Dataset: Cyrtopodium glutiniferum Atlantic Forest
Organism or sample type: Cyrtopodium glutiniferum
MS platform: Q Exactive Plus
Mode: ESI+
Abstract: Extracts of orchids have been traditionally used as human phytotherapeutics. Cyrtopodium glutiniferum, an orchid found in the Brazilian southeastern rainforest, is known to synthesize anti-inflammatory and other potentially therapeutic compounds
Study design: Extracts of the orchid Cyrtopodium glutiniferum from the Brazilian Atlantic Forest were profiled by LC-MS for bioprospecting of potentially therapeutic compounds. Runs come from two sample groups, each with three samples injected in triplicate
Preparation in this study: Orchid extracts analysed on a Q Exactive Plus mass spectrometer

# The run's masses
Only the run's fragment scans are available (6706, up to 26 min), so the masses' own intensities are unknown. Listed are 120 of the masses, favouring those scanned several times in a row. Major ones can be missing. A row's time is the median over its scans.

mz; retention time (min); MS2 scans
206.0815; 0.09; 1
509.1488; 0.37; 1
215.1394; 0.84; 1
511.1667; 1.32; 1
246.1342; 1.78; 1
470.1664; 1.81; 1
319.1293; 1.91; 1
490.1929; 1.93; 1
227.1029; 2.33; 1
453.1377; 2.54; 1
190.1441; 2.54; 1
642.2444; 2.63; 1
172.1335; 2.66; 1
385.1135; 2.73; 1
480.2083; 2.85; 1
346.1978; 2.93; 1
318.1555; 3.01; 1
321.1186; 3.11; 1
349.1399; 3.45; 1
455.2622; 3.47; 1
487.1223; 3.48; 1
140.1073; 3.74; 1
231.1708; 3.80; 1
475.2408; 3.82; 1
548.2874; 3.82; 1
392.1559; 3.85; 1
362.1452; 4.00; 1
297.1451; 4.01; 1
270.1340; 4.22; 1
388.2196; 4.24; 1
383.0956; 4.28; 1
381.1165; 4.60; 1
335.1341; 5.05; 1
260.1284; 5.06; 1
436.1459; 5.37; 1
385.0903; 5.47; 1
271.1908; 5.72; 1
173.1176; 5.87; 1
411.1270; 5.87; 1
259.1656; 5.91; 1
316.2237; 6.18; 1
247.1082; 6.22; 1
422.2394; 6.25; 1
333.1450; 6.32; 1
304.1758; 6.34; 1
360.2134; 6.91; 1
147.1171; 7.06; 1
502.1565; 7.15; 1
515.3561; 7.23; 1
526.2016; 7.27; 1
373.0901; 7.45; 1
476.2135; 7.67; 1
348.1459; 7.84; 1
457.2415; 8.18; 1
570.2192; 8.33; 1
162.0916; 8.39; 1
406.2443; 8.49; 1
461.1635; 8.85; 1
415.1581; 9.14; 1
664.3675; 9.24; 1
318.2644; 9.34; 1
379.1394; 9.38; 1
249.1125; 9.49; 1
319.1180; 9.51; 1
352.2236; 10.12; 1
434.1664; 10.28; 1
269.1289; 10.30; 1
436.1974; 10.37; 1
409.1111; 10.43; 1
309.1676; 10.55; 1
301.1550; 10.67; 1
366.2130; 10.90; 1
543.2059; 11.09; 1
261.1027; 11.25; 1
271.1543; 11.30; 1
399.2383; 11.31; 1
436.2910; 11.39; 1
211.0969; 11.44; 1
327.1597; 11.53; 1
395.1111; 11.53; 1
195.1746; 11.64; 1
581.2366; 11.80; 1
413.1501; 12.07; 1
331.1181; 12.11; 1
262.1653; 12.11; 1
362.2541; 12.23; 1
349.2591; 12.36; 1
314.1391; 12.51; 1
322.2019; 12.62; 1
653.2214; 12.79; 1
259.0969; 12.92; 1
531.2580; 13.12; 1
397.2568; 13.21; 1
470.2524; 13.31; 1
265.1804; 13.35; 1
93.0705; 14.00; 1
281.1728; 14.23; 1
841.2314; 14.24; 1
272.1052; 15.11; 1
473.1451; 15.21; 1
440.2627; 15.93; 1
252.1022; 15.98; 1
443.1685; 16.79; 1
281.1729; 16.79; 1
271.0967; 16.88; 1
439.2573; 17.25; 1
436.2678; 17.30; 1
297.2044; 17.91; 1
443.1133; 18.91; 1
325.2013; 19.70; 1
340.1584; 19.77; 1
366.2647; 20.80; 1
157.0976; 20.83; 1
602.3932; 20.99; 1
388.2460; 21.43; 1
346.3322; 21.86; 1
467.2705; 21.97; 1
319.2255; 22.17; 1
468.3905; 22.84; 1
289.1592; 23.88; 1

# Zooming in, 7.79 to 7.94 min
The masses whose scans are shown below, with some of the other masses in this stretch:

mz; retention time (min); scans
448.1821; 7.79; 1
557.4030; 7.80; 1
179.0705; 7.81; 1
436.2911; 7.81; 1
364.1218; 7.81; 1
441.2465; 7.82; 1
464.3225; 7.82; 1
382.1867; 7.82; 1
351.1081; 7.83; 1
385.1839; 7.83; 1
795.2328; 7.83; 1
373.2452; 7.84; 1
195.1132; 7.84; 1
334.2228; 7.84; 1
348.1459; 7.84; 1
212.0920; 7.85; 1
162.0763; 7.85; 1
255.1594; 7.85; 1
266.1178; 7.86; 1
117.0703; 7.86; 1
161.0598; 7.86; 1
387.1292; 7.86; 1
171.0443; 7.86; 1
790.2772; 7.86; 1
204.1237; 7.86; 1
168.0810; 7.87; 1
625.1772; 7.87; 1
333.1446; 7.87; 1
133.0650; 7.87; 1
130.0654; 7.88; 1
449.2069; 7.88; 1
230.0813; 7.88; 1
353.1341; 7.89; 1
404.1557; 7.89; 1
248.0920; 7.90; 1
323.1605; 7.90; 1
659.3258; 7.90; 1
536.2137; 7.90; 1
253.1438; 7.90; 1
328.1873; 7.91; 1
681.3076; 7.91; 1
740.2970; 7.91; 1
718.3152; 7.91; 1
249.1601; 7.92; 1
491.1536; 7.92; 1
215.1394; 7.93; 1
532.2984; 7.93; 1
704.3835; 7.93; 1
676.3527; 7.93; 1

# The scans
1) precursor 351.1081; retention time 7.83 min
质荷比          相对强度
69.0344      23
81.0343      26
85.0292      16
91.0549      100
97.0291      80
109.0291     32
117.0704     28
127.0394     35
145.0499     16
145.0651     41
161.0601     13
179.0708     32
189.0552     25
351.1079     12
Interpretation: Ion formula C17H19O8+; adduct and structure open.
Peak formulas, by exact mass: 69.0344 C4H5O+ | 81.0343 C5H5O+ | 85.0292 C4H5O2+ | 91.0549 C7H7+ | 97.0291 C5H5O2+ | 109.0291 C6H5O2+ | 117.0704 C9H9+ | 127.0394 C6H7O3+ | 145.0499 C6H9O4+ | 145.0651 C10H9O+ | 161.0601 C10H9O2+ | 179.0708 C10H11O3+ | 189.0552 C11H9O3+ | 351.1079 C17H19O8+ (precursor)

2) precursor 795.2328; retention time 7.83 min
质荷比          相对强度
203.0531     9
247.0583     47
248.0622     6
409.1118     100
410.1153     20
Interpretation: Ion formula C34H44NaO20+; adduct and structure open.
Peak formulas, by exact mass: 203.0531 C6H12NaO6+ | 247.0583 C11H12NaO5+ | 409.1118 C17H22NaO10+

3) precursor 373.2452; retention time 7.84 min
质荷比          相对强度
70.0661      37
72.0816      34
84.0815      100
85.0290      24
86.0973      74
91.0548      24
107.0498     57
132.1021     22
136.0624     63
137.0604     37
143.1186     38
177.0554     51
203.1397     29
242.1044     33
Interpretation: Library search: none. Formula: undetermined. By mass alone: 143.1186 C7H15N2O+, 137.0604 C8H9O2+, 136.0624 C5H6N5+, 107.0498 C7H7O+, 91.0548 C7H7+, 86.0973 C5H12N+, 85.0290 C4H5O2+, 84.0815 C5H10N+, 72.0816 C4H10N+. Commonly read as 136.0624 (protonated adenine), 91.0548 (benzyl or tropylium), 86.0973 (leucine or isoleucine immonium), though other structures fit.

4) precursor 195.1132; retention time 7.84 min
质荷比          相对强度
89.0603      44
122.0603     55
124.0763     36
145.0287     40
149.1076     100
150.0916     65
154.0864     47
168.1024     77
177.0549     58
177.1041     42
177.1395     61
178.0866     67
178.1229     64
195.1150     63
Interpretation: Ion formula C10H15N2O2+; adduct and structure open.
Peak formulas, by exact mass: 122.0603 C7H8NO+ (C3H7NO lost) | 124.0763 C7H10NO+ (C3H5NO lost) | 149.1076 C9H13N2+ (CH2O2 lost) | 150.0916 C9H12NO+ (CH3NO lost) | 154.0864 C8H12NO2+ (C2H3N lost) | 168.1024 C9H14NO2+ (HCN lost) | 177.1041 C10H13N2O+ (H2O lost) | 178.0866 C10H12NO2+ (NH3 lost) | 195.1150 C10H15N2O2+ (precursor)

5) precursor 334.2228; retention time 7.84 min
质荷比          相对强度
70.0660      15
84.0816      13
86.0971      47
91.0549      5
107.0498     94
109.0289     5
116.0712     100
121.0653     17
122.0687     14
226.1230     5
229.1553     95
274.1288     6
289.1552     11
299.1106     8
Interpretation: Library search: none. Formula: undetermined. By mass alone: 121.0653 C8H9O+, 116.0712 C5H10NO2+, 107.0498 C7H7O+, 91.0549 C7H7+, 86.0971 C5H12N+, 84.0816 C5H10N+, 70.0660 C4H8N+. Commonly read as 86.0971 (leucine or isoleucine immonium), though other structures fit.

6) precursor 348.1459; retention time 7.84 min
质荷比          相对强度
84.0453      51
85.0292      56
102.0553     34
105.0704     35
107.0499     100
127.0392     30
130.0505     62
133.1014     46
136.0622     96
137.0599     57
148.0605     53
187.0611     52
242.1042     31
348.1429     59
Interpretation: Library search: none. Formula: undetermined. By mass alone: 136.0622 C5H6N5+, 130.0505 C5H8NO3+, 127.0392 C6H7O3+, 107.0499 C7H7O+, 105.0704 C8H9+, 102.0553 C4H8NO2+, 85.0292 C4H5O2+, 84.0453 C4H6NO+. Commonly read as 136.0622 (protonated adenine), 84.0453 (glutamate or glutamine fragment), though other structures fit.

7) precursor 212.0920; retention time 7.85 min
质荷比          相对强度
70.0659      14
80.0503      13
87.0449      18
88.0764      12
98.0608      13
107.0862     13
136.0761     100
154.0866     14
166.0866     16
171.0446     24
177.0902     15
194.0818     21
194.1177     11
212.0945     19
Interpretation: Ion formula C10H14NO4+; adduct and structure open.
Peak formulas, by exact mass: 70.0659 C4H8N+ | 80.0503 C5H6N+ | 87.0449 C4H7O2+ | 88.0764 C4H10NO+ | 98.0608 C5H8NO+ | 107.0862 C8H11+ | 136.0761 C8H10NO+ (C2H4O3 lost) | 154.0866 C8H12NO2+ (C2H2O2 lost) | 166.0866 C9H12NO2+ (CH2O2 lost) | 194.0818 C10H12NO3+ (H2O lost) | 212.0945 C10H14NO4+ (precursor)

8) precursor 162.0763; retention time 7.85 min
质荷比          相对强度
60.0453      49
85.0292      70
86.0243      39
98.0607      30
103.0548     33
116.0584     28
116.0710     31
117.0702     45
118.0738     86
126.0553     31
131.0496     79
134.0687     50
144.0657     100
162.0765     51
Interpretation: Ion formula C6H12NO4+; adduct and structure open.
Possible structures (probability): 0.11 2-amino-3,4,5,6-tetrahydroxyhexanal, NC(C=O)C(O)C(O)C(O)CO as [M+H-H2O]+ | 0.05 Glucosamine, NC1C(O)OC(CO)C(O)C1O as [M+H-H2O]+ | 0.03 3-amino-2,3-dideoxy-scyllo-inosose, NC1CC(=O)C(O)C(O)C1O as [M+H]+ | 0.81 other
Peak formulas, by exact mass: 60.0453 C2H6NO+ | 85.0292 C4H5O2+ (C2H7NO2 lost) | 86.0243 C3H4NO2+ (C3H8O2 lost) | 98.0607 C5H8NO+ (CH2O2 + H2O lost) | 116.0710 C5H10NO2+ (CH2O2 lost) | 126.0553 C6H8NO2+ (2 H2O lost) | 144.0657 C6H10NO3+ (H2O lost) | 162.0765 C6H12NO4+ (precursor)

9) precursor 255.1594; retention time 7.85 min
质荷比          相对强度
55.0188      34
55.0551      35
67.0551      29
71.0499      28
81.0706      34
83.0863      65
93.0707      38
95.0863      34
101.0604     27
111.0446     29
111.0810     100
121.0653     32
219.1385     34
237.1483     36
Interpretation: Ion formula C14H23O4+; adduct and structure open.
Peak formulas, by exact mass: 55.0188 C3H3O+ | 55.0551 C4H7+ | 67.0551 C5H7+ | 71.0499 C4H7O+ | 81.0706 C6H9+ | 83.0863 C6H11+ | 93.0707 C7H9+ | 95.0863 C7H11+ | 101.0604 C5H9O2+ | 111.0446 C6H7O2+ | 111.0810 C7H11O+ | 121.0653 C8H9O+ | 219.1385 C14H19O2+ (2 H2O lost)

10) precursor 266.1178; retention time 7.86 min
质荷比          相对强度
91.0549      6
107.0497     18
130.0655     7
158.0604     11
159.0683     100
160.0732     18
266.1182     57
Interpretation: Ion C17H16NO2+, likely [M+H]+ of C17H15NO2; structure open.
Peak formulas, by exact mass: 91.0549 C7H7+ | 107.0497 C7H7O+ | 130.0655 C9H8N+ | 158.0604 C10H8NO+ | 159.0683 C10H9NO+• | 266.1182 C17H16NO2+ (precursor)

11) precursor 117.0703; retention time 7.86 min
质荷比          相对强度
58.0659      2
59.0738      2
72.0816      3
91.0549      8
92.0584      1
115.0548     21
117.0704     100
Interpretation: Ion formula C9H9+; adduct and structure open.

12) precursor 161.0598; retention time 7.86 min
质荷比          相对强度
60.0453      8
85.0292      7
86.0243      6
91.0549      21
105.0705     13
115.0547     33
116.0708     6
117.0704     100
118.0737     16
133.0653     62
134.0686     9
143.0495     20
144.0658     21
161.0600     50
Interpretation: Ion C10H9O2+, likely [M+H]+ of C10H8O2; structure open.
Peak formulas, by exact mass: 85.0292 C4H5O2+ (C6H4 lost) | 91.0549 C7H7+ (C3H2O2 lost) | 105.0705 C8H9+ (C2O2 lost) | 115.0547 C9H7+ (CH2O2 lost) | 117.0704 C9H9+ (CO2 lost) | 133.0653 C9H9O+ (CO lost) | 143.0495 C10H7O+ (H2O lost) | 161.0600 C10H9O2+ (precursor)

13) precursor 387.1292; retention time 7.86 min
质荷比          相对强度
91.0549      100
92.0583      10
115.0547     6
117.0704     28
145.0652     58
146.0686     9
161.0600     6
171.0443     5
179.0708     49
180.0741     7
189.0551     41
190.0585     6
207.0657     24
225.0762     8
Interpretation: Ion C17H23O10+, likely [M+H]+ of C17H22O10; structure open.
Peak formulas, by exact mass: 91.0549 C7H7+ | 115.0547 C9H7+ | 117.0704 C9H9+ | 145.0652 C10H9O+ | 161.0600 C10H9O2+ | 171.0443 C11H7O2+ | 179.0708 C10H11O3+ | 189.0551 C11H9O3+ | 207.0657 C11H11O4+ | 225.0762 C11H13O5+

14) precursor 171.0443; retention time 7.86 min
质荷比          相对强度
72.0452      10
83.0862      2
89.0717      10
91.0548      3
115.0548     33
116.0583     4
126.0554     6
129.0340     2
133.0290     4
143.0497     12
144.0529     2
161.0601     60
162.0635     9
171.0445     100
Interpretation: Ion formula C11H7O2+; adduct and structure open.

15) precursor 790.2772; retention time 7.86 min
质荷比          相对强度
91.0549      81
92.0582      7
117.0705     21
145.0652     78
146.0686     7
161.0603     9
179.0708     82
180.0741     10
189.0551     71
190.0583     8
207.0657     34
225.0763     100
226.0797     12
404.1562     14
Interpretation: Appears at about the same time as scan 13, and the two masses fit one molecule, C17H22O10, as [M+H]+ there and [2M+NH4]+ here. The ion is then C34H48NO20+.
Peak formulas, by exact mass: 91.0549 C7H7+ | 117.0705 C9H9+ | 145.0652 C10H9O+ | 161.0603 C10H9O2+ | 179.0708 C10H11O3+ | 189.0551 C11H9O3+ | 207.0657 C11H11O4+ | 225.0763 C11H13O5+ | 404.1562 C17H26NO10+

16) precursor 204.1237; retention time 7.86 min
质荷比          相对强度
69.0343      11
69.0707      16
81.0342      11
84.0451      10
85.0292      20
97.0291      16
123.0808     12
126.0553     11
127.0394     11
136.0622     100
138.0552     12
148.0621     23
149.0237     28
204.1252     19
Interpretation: Tentative composition C9H18NO4+. The call may need more than this one scan.
Peak formulas, by exact mass: 69.0343 C4H5O+ | 69.0707 C5H9+ | 81.0342 C5H5O+ | 84.0451 C4H6NO+ | 85.0292 C4H5O2+ | 97.0291 C5H5O2+ | 123.0808 C8H11O+ | 126.0553 C6H8NO2+ | 127.0394 C6H7O3+ | 138.0552 C7H8NO2+ | 148.0621 C5H10NO4+ (C4H8 lost) | 204.1252 C9H18NO4+ (precursor)

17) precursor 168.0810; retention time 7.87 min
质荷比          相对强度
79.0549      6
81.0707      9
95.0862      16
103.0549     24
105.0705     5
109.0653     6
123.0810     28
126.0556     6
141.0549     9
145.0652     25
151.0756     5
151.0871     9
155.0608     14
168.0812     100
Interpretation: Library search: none. Formula: undetermined. By mass alone: 105.0705 C8H9+, 103.0549 C8H7+, 79.0549 C6H7+.

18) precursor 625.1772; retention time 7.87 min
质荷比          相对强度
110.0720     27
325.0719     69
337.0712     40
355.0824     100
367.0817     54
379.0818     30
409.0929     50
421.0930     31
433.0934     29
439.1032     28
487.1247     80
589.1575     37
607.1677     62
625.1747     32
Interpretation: Ion formula C28H33O16+; adduct and structure open.

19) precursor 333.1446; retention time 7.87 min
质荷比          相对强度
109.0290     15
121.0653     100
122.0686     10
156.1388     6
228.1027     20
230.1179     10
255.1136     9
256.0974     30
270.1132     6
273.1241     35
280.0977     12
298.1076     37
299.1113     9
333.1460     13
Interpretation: Tentative composition C17H21N2O5+.
Peak formulas, by exact mass: 109.0290 C6H5O2+ | 121.0653 C8H9O+ | 228.1027 C14H14NO2+ | 230.1179 C14H16NO2+ | 255.1136 C15H15N2O2+ (C2H6O3 lost) | 256.0974 C15H14NO3+ (C2H7NO2 lost) | 270.1132 C16H16NO3+ (CH5NO2 lost) | 273.1241 C15H17N2O3+ (C2H4O2 lost) | 280.0977 C17H14NO3+ (2 H2O + NH3 lost) | 333.1460 C17H21N2O5+ (precursor)

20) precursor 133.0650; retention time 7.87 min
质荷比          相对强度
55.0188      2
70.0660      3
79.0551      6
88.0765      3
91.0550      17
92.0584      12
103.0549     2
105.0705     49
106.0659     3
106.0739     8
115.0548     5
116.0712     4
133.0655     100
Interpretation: Ion formula C9H9O+; adduct and structure open.
Peak formulas, by exact mass: 55.0188 C3H3O+ (C6H6 lost) | 79.0551 C6H7+ (C3H2O lost) | 91.0550 C7H7+ (C2H2O lost) | 103.0549 C8H7+ (CH2O lost) | 105.0705 C8H9+ (CO lost) | 115.0548 C9H7+ (H2O lost) | 133.0655 C9H9O+ (precursor)

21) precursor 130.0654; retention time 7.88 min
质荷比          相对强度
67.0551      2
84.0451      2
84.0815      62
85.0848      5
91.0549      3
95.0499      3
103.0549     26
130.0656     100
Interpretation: Tentative composition C9H8N+. The call may need more than this one scan.

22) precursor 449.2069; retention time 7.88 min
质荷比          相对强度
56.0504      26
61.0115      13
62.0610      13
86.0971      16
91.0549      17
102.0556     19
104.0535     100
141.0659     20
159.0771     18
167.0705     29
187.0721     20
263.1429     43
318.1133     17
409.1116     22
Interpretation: Ion C18H33N4O7S+, likely [M+H]+ of C18H32N4O7S; structure open.
Peak formulas, by exact mass: 56.0504 C3H6N+ | 61.0115 C2H5S+ | 62.0610 C2H8NO+ | 86.0971 C5H12N+ | 91.0549 C7H7+ | 102.0556 C4H8NO2+ | 104.0535 C4H10NS+ | 141.0659 C6H9N2O2+ | 159.0771 C6H11N2O3+ | 167.0705 C9H11O3+ | 187.0721 C7H11N2O4+ | 263.1429 C11H23N2O3S+ | 318.1133 C12H20N3O5S+

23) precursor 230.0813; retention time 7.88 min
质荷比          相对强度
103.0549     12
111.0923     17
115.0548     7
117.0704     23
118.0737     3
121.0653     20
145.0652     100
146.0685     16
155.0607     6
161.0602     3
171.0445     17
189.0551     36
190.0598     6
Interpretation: Tentative composition C13H12NO3+. Another ion of the same compound would help confirm this.
Peak formulas, by exact mass: 103.0549 C8H7+ | 115.0548 C9H7+ | 117.0704 C9H9+ | 121.0653 C8H9O+ | 145.0652 C10H9O+ (C3H3NO2 lost) | 171.0445 C11H7O2+ (C2H5NO lost) | 189.0551 C11H9O3+ (C2H3N lost)

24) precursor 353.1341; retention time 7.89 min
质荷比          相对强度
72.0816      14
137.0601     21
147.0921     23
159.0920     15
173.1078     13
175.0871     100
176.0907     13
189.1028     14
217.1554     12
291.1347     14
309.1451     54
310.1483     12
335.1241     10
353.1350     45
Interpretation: Likely Cc1cc2nc(C(=O)O)c(=O)n(CC(O)C(O)C(O)CO)c2cc1C (C16H20N2O7, [M+H]+).
Possible structures for C16H20N2O7 [M+H]+ (probability): 0.71 Cc1cc2nc(C(=O)O)c(=O)n(CC(O)C(O)C(O)CO)c2cc1C | 0.29 other
Peak formulas, by exact mass: 72.0816 C4H10N+ | 137.0601 C8H9O2+ | 147.0921 C9H11N2+ | 159.0920 C10H11N2+ | 173.1078 C11H13N2+ | 175.0871 C10H11N2O+ | 189.1028 C11H13N2O+ | 291.1347 C15H19N2O4+ (CH2O3 lost) | 309.1451 C15H21N2O5+ (CO2 lost) | 353.1350 C16H21N2O7+ (precursor)

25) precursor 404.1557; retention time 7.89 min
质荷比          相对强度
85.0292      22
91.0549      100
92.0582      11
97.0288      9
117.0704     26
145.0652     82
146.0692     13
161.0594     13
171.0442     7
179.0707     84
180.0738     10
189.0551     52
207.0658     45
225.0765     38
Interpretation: Comes out with scan 13, and the two masses fit one molecule, C17H22O10, as [M+H]+ there and [M+NH4]+ here. The ion is then C17H26NO10+.
Peak formulas, by exact mass: 85.0292 C4H5O2+ | 91.0549 C7H7+ | 97.0288 C5H5O2+ | 117.0704 C9H9+ | 145.0652 C10H9O+ | 171.0442 C11H7O2+ | 179.0707 C10H11O3+ | 189.0551 C11H9O3+ | 207.0658 C11H11O4+ | 225.0765 C11H13O5+

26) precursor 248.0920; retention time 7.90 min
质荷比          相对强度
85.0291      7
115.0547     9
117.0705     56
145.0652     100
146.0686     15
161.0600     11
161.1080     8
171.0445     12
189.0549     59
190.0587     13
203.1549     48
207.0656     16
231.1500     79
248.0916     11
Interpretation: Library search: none. Formula: undetermined. By mass alone: 145.0652 C10H9O+, 117.0705 C9H9+, 115.0547 C9H7+, 85.0291 C4H5O2+.

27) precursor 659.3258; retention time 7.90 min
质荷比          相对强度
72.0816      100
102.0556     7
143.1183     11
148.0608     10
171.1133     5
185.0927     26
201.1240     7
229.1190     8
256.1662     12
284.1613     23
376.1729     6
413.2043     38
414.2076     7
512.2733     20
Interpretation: Ion C28H47N6O12+, likely [M+H]+ of C28H46N6O12; structure open.
Possible structures for C28H46N6O12 [M+H]+ (probability): 0.12 CC(=O)NC(C)C(=O)NC(C)C(=O)NC(C(=O)NC(CCC(=O)O)C(=O)NC(C(=O)NC(CCC(=O)O)C(=O)O)C(C)C)C(C)C (in silico) | 0.88 other
Peak formulas, by exact mass: 72.0816 C4H10N+ | 102.0556 C4H8NO2+ | 143.1183 C7H15N2O+ | 148.0608 C5H10NO4+ | 171.1133 C8H15N2O2+ | 185.0927 C8H13N2O3+ | 201.1240 C9H17N2O3+ | 229.1190 C10H17N2O4+ | 256.1662 C12H22N3O3+ | 284.1613 C13H22N3O4+ | 376.1729 C15H26N3O8+

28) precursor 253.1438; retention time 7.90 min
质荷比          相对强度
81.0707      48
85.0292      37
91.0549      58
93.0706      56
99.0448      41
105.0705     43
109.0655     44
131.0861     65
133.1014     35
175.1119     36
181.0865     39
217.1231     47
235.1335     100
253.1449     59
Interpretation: Ion formula C14H21O4+; adduct and structure open.
Peak formulas, by exact mass: 81.0707 C6H9+ | 85.0292 C4H5O2+ | 91.0549 C7H7+ | 93.0706 C7H9+ | 99.0448 C5H7O2+ | 105.0705 C8H9+ | 109.0655 C7H9O+ | 131.0861 C10H11+ | 133.1014 C10H13+ | 175.1119 C12H15O+ (C2H6O3 lost) | 181.0865 C10H13O3+ (C4H8O lost) | 217.1231 C14H17O2+ (2 H2O lost) | 235.1335 C14H19O3+ (H2O lost) | 253.1449 C14H21O4+ (precursor)

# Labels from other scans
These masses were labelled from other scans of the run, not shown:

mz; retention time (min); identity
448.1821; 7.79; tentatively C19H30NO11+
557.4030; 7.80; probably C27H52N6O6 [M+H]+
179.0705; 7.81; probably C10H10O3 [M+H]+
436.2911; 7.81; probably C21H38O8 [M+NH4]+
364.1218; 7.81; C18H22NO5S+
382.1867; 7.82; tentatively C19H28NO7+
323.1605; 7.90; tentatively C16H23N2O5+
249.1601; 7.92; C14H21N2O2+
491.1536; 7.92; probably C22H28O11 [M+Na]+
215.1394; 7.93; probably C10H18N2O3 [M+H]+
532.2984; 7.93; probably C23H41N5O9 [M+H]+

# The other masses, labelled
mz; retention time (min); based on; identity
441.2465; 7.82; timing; probably [M+Na]+ of the molecule that gives 436.2911 (C21H38O8)
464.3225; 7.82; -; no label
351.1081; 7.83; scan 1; C17H19O8+
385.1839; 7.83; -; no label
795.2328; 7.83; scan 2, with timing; probably [2M+Na]+ of the molecule that gives 387.1292 (C17H22O10)
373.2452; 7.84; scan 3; no label
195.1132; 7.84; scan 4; C10H15N2O2+
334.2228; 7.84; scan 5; no label
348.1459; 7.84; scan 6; no label
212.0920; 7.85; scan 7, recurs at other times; C10H14NO4+ (perhaps background, or a peak's tail)
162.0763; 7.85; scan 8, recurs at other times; C6H12NO4+ (perhaps background, or a peak's tail)
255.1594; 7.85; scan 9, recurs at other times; C14H23O4+ (perhaps background, or a peak's tail)
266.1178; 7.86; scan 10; probably C17H15NO2 [M+H]+
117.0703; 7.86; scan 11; probably C9H9+
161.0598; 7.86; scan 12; probably C10H8O2 [M+H]+
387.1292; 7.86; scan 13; probably C17H22O10 [M+H]+
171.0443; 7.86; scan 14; probably C11H7O2+
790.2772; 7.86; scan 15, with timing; probably [2M+NH4]+ of the molecule that gives 387.1292 (C17H22O10)
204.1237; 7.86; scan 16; tentatively C9H18NO4+
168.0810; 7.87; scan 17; no label
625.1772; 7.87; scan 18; probably C28H33O16+
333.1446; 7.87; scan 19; tentatively C17H21N2O5+
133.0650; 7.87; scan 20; C9H9O+
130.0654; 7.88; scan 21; tentatively C9H8N+
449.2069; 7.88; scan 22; probably C18H32N4O7S [M+H]+
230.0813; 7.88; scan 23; tentatively C13H12NO3+
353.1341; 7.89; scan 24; likely Cc1cc2nc(C(=O)O)c(=O)n(CC(O)C(O)C(O)CO)c2cc1C, C16H20N2O7 [M+H]+
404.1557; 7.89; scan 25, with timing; probably [M+NH4]+ of the molecule that gives 387.1292 (C17H22O10)
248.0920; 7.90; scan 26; no label
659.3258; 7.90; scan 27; probably C28H46N6O12 [M+H]+
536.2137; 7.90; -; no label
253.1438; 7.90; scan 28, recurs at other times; C14H21O4+ (perhaps background, or a peak's tail)
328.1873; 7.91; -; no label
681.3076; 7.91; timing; probably [M+Na]+ of the molecule that gives 659.3258 (C28H46N6O12)
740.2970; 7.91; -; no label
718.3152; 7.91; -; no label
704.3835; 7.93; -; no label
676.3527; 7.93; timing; probably [M+NH4]+ of the molecule that gives 659.3258 (C28H46N6O12)

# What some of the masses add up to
- At 7.81 min, 2 masses probably come from one molecule, C21H38O8: 436.2911 [M+NH4]+ and 441.2465 [M+Na]+.
- At 7.86 min, 4 masses probably come from one molecule, C17H22O10: 387.1292 [M+H]+, 404.1557 [M+NH4]+, 795.2328 [2M+Na]+ and 790.2772 [2M+NH4]+.
- At 7.90 min, 3 masses probably come from one molecule, C28H46N6O12: 659.3258 [M+H]+, 681.3076 [M+Na]+ and 676.3527 [M+NH4]+.